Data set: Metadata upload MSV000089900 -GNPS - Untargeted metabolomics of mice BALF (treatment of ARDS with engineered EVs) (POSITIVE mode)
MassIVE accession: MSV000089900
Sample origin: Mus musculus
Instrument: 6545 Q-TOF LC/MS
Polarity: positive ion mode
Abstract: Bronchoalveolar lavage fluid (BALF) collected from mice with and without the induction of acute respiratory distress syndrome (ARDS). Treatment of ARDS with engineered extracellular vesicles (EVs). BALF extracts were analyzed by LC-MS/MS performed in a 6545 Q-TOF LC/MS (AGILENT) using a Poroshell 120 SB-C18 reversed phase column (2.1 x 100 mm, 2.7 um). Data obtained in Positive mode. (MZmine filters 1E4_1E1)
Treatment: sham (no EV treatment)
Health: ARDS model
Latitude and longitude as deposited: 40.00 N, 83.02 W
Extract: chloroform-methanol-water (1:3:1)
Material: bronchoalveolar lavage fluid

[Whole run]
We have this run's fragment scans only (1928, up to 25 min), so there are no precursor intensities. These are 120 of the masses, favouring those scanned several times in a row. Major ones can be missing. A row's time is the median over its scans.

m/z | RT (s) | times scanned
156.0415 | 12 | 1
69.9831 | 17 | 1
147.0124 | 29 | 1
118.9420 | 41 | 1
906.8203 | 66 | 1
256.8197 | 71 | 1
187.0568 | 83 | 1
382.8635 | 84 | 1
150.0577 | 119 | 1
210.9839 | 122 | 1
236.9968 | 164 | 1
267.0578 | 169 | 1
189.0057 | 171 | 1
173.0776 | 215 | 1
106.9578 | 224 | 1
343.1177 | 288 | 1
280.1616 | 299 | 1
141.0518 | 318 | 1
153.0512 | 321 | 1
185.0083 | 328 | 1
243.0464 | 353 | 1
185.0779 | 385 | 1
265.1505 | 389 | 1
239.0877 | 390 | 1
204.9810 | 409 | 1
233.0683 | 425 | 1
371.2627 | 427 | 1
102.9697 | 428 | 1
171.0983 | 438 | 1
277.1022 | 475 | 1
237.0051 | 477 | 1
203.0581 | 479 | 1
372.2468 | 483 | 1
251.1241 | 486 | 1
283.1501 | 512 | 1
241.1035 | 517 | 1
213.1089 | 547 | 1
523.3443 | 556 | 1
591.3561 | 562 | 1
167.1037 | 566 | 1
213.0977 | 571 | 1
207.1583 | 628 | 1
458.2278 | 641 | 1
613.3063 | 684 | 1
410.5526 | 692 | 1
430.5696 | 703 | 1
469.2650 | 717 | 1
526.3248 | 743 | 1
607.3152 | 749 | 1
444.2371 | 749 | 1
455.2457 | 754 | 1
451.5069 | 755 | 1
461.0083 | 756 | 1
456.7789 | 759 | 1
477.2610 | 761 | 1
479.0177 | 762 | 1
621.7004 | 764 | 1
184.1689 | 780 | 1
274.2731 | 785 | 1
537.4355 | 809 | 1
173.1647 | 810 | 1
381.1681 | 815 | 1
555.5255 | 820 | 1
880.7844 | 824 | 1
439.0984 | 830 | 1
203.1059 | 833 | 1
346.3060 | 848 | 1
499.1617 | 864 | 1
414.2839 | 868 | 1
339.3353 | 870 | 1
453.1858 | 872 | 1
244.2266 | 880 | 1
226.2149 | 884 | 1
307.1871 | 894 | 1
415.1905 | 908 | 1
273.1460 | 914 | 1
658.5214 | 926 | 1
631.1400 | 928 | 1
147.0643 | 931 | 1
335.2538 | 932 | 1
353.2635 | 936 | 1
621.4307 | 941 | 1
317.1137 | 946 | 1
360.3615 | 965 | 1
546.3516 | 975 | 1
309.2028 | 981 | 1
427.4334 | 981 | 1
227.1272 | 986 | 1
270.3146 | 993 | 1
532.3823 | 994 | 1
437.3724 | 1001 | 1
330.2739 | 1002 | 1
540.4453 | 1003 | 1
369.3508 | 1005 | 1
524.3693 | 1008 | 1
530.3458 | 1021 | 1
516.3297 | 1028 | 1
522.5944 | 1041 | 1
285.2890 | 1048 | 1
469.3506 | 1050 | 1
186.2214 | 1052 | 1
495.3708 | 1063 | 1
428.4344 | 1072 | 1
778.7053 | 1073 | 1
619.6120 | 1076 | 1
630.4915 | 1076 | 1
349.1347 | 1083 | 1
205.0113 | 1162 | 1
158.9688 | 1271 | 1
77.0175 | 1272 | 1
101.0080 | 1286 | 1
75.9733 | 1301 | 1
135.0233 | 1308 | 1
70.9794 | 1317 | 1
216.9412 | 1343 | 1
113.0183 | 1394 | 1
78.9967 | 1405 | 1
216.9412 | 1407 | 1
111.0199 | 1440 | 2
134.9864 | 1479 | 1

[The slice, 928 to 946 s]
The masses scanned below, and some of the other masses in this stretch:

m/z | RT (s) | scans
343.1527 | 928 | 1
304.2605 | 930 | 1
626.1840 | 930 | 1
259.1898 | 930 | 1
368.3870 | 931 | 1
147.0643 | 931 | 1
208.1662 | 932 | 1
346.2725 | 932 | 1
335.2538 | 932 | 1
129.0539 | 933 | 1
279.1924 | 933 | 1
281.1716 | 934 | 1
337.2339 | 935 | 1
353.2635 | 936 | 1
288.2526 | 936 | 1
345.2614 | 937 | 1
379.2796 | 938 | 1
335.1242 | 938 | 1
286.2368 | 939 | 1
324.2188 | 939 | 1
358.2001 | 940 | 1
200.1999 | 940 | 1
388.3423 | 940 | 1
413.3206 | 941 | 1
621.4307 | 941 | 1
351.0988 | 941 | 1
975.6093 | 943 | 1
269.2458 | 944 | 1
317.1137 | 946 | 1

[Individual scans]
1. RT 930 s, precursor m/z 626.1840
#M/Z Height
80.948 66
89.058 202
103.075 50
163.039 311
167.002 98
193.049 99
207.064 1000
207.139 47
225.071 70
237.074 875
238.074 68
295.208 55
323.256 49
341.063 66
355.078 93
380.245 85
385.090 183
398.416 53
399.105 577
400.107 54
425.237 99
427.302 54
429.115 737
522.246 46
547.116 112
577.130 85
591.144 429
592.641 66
Likely formula C31H28O13 ([M+NH4]+, ion C31H32NO13+).
Structure candidates for C31H28O13 [M+NH4]+, most likely first: 0.15 COC(=O)c1ccc(C(=O)OCCOC(=O)c2ccc(C(=O)OCCOC(=O)c3ccc(C(=O)OCCO)cc3)cc2)cc1 (in silico); 0.85 something else
Peak formulas, by exact mass: 591.144 C31H27O12+ loss of H2O + NH3; 577.130 C30H25O12+; 429.115 C22H21O9+ loss of C9H11NO4; 399.105 C21H19O8+; 385.090 C20H17O8+; 355.078 C19H15O7+; 341.063 C18H13O7+; 237.074 C12H13O5+; 207.064 C11H11O4+; 193.049 C10H9O4+; 163.039 C9H7O3+; 103.075 C5H11O2+

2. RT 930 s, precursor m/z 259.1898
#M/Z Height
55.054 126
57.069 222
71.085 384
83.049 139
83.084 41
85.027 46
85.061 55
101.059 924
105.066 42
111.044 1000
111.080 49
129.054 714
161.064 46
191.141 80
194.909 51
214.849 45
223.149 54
Likely Mono(2-ethylhexyl) adipate, CCCCC(CC)COC(=O)CCCCC(=O)O or a close isomer (C14H26O4, [M+H]+). Likely class: Fatty Acyls.
Structure candidates for C14H26O4 [M+H]+, most likely first: 0.39 Mono(2-ethylhexyl) adipate, CCCCC(CC)COC(=O)CCCCC(=O)O; 0.04 Diisobutyl adipate, CC(C)COC(=O)CCCCC(=O)OCC(C)C; 0.57 something else
Peak formulas, by exact mass: 191.141 C13H19O+; 129.054 C6H9O3+ loss of C8H18O; 111.080 C7H11O+ loss of C7H16O3; 111.044 C6H7O2+; 101.059 C5H9O2+ loss of C9H18O2; 85.027 C4H5O2+ loss of C10H22O2; 83.049 C5H7O+ loss of C9H20O3; 71.085 C5H11+ loss of C9H16O4; 57.069 C4H9+; 55.054 C4H7+

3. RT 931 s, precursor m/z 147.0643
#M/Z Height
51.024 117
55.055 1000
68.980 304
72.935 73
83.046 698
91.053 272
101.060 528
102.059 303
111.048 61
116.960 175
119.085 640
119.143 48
Likely formula C6H10O4 ([M+H]+, ion C6H11O4+). Some main peaks are unassigned, so the spectrum may be mixed.

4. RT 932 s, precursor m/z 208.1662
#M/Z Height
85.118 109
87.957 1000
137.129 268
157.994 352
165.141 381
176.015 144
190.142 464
Composition C11H23NNaO+; not identified further. Another ion of the same compound would help confirm this. Some main peaks are unassigned, so the spectrum may be mixed.

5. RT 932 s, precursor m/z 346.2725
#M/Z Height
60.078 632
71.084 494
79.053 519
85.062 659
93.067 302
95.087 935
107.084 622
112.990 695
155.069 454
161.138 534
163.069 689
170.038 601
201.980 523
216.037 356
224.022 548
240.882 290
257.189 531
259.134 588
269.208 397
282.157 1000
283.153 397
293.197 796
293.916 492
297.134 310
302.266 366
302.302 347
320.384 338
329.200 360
Ion formula probably C22H36NO2+. Some main peaks are unassigned, so the spectrum may be mixed.

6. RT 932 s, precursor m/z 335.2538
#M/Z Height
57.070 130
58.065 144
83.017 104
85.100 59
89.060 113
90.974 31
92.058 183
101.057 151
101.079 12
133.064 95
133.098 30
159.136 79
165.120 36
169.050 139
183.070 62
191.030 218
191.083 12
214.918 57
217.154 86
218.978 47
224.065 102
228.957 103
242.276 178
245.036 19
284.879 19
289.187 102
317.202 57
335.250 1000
Unknown.

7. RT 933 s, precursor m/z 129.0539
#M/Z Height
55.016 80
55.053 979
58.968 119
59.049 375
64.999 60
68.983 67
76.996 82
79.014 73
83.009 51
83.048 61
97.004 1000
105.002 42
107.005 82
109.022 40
Composition C6H9O3+; not identified further. Possibly formed in the source.
Peak formulas, by exact mass: 83.048 C5H7O+ loss of CH2O2; 59.049 C3H7O+ loss of C3H2O2; 55.053 C4H7+ loss of C2H2O3

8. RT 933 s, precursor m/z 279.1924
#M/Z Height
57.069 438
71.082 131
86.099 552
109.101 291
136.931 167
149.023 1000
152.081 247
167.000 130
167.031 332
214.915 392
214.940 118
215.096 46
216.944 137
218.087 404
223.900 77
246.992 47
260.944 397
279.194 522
Unassigned.

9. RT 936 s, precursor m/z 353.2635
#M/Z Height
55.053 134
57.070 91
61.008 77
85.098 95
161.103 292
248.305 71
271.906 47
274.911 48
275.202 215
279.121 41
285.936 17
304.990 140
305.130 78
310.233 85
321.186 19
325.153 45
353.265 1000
Unknown.

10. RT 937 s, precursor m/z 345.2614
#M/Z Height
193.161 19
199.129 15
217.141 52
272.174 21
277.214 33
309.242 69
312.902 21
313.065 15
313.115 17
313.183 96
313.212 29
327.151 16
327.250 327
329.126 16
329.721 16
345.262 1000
Ion formula probably C19H37O5+.
Peak formulas, by exact mass: 345.262 C19H37O5+ (precursor); 327.250 C19H35O4+ loss of H2O; 309.242 C19H33O3+ loss of 2 H2O; 277.214 C18H29O2+; 217.141 C11H21O4+ loss of C8H16O

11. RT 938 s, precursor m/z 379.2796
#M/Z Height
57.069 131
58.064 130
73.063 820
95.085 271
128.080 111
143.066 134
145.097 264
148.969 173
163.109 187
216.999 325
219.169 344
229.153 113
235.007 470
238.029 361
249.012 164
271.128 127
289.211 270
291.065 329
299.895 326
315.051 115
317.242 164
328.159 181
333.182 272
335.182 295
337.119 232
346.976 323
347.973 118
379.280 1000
Unassigned.

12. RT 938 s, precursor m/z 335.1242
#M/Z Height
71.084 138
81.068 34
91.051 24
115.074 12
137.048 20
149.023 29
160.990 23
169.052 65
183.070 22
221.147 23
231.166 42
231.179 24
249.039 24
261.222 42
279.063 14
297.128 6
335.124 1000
[M+Na]+ of C19H20O4; a weak lead is Benzyl butyl phthalate, CCCCOC(=O)c1ccccc1C(=O)OCc1ccccc1 or something close to it.

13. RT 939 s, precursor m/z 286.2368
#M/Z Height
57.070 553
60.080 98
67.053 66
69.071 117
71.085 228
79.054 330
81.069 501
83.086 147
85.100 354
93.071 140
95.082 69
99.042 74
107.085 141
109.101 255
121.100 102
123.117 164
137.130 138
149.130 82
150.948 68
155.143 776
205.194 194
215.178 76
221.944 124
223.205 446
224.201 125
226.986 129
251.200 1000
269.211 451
Likely formula C16H28O3 ([M+NH4]+, ion C16H32NO3+).
Peak formulas, by exact mass: 269.211 C16H29O3+ loss of NH3; 251.200 C16H27O2+ loss of H2O + NH3; 224.201 C14H26NO+ loss of C2H6O2; 223.205 C15H27O+ loss of CH5NO2; 215.178 C16H23+; 205.194 C15H25+; 155.143 C10H19O+ loss of C6H13NO2; 123.117 C9H15+ loss of C7H17NO3; 121.100 C9H13+; 109.101 C8H13+ loss of C8H19NO3; 107.085 C8H11+; 85.100 C6H13+; 83.086 C6H11+; 81.069 C6H9+; 79.054 C6H7+; 71.085 C5H11+; 67.053 C5H7+; 57.070 C4H9+

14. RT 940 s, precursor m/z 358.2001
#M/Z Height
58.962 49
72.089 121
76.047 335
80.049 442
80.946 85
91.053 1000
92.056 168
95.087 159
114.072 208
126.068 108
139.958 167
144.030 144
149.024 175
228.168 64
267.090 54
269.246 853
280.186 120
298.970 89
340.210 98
Ion formula probably C21H28NO4+.

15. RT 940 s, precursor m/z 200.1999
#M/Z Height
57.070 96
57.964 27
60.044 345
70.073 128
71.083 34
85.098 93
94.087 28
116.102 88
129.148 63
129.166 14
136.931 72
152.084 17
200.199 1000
Likely formula C12H25NO ([M+H]+, ion C12H26NO+).

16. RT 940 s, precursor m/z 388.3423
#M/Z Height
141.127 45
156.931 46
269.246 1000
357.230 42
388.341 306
Formula candidates: C22H46NO4+, score 0.37.

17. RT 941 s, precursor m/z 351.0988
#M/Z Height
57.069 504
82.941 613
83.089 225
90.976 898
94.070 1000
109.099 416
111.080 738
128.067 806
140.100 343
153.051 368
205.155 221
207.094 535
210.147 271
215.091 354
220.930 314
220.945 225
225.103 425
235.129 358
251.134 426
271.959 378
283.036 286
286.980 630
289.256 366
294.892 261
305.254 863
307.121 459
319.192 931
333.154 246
Elutes with scan 12, and the two masses fit one molecule, C19H20O4, as [M+Na]+ there and [M+K]+ here. Without that clue: Losses from the precursor: C5H8 to 283.036.

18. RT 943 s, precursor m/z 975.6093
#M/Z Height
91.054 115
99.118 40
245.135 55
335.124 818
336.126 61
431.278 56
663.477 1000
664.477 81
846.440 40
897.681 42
Likely 001, RAD, COC1CC2CCC(C)C(O)(O2)C(=O)C(=O)N2CCCCC2C(=O)OC(C(C)CC2CCC(OCCO)C(OC)C2)CC(=O)C(C)C=C(C)C(O)C(OC)C(=O)C(C)CC(C)C=CC=CC=C1C or a close isomer (C53H83NO14, [M+NH4]+).
Structure candidates for C53H83NO14 [M+NH4]+, most likely first: 0.21 001, RAD, COC1CC2CCC(C)C(O)(O2)C(=O)C(=O)N2CCCCC2C(=O)OC(C(C)CC2CCC(OCCO)C(OC)C2)CC(=O)C(C)C=C(C)C(O)C(OC)C(=O)C(C)CC(C)C=CC=CC=C1C; 0.04 COC1CC(C)=CC(C)C(=O)CC(C(C)CC2CCC(OCCO)C(OC)C2)OC(=O)C2CCCC(O)N2C(=O)C(=O)C2(O)OC(CCC2C)CC(OC)C(C)=CC=CC=CC(C)CC(C)C1=O; 0.04 COC1CC2CCC(C)C(=O)C(O)(O2)C(=O)N2CCCCC2C(=O)OC(C(C)CC2CCC(OCCO)C(OC)C2)CC(=O)C(C)C=C(C)C(O)C(OC)C(=O)C(C)CC(C)C=CC=CC=C1C; 0.03 COC(CC1CCC(C)C(O)(C(=O)C(=O)N2CCCCC2C(=O)O)O1)C(C)=CC=CC=CC(C)CC(C)C(=O)C(OC)C(O)C(C)=CC(C)C(=O)C=CC(C)CC1CCC(OCCO)C(OC)C1; 0.68 something else
Peak formulas, by exact mass: 664.477 C38H66NO8+; 431.278 C26H39O5+; 91.054 C7H7+

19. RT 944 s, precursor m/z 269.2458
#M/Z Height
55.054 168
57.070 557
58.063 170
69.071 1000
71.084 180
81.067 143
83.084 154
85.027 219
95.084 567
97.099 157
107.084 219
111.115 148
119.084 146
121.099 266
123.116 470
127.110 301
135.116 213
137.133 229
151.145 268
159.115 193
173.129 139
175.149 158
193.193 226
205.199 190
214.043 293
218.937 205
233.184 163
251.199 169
Likely formula C17H32O2 ([M+H]+, ion C17H33O2+).
Peak formulas, by exact mass: 193.193 C14H25+ loss of C3H8O2; 135.116 C10H15+; 127.110 C8H15O+ loss of C9H18O; 123.116 C9H15+ loss of C8H18O2; 107.084 C8H11+; 85.027 C4H5O2+ loss of C13H28; 83.084 C6H11+ loss of C11H22O2; 71.084 C5H11+ loss of C12H22O2; 69.071 C5H9+; 57.070 C4H9+; 55.054 C4H7+

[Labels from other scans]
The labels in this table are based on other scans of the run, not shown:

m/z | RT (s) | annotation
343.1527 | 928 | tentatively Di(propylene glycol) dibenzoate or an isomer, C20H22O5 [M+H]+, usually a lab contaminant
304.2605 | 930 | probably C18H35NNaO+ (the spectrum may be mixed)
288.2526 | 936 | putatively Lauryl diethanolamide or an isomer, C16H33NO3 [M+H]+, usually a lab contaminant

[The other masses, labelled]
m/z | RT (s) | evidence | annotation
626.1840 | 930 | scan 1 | probably C31H28O13 [M+NH4]+
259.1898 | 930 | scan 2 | likely Mono(2-ethylhexyl) adipate or an isomer, C14H26O4 [M+H]+, usually a lab contaminant
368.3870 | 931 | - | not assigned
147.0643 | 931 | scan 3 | probably C6H10O4 [M+H]+ (the spectrum may be mixed)
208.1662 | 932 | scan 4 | probably C11H23NNaO+ (the spectrum may be mixed)
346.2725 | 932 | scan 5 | tentatively C22H36NO2+ (the spectrum may be mixed)
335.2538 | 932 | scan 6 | not assigned
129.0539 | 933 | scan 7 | C6H9O3+
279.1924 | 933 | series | likely a PEG-type polymer or detergent, in a series with steps of C2H4O
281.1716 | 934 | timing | probably [M+Na]+ of the molecule that gives 259.1898 (likely Mono(2-ethylhexyl) adipate or an isomer), usually a lab contaminant
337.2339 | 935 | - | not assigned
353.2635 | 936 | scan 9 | not assigned
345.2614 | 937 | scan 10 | tentatively C19H37O5+
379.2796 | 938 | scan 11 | not assigned
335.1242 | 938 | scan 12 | tentatively Benzyl butyl phthalate or an isomer, C19H20O4 [M+Na]+, usually a lab contaminant
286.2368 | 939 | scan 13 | probably C16H28O3 [M+NH4]+
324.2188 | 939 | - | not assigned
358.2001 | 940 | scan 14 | tentatively C21H28NO4+
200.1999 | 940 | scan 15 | probably C12H25NO [M+H]+
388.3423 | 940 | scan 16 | not assigned
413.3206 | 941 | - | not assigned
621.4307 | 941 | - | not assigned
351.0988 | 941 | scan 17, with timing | probably [M+K]+ of the molecule that gives 335.1242 (tentatively Benzyl butyl phthalate or an isomer), usually a lab contaminant
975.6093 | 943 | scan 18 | likely 001, RAD or an isomer, C53H83NO14 [M+NH4]+
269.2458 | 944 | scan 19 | probably C17H32O2 [M+H]+
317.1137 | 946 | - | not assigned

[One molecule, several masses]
- At 930 s, 2 masses probably come from one molecule, likely Mono(2-ethylhexyl) adipate or an isomer (C14H26O4), usually a lab contaminant: 259.1898 [M+H]+ and 281.1716 [M+Na]+.
- At 938 s, 2 masses probably come from one molecule, tentatively Benzyl butyl phthalate or an isomer (C19H20O4), usually a lab contaminant: 335.1242 [M+Na]+ and 351.0988 [M+K]+.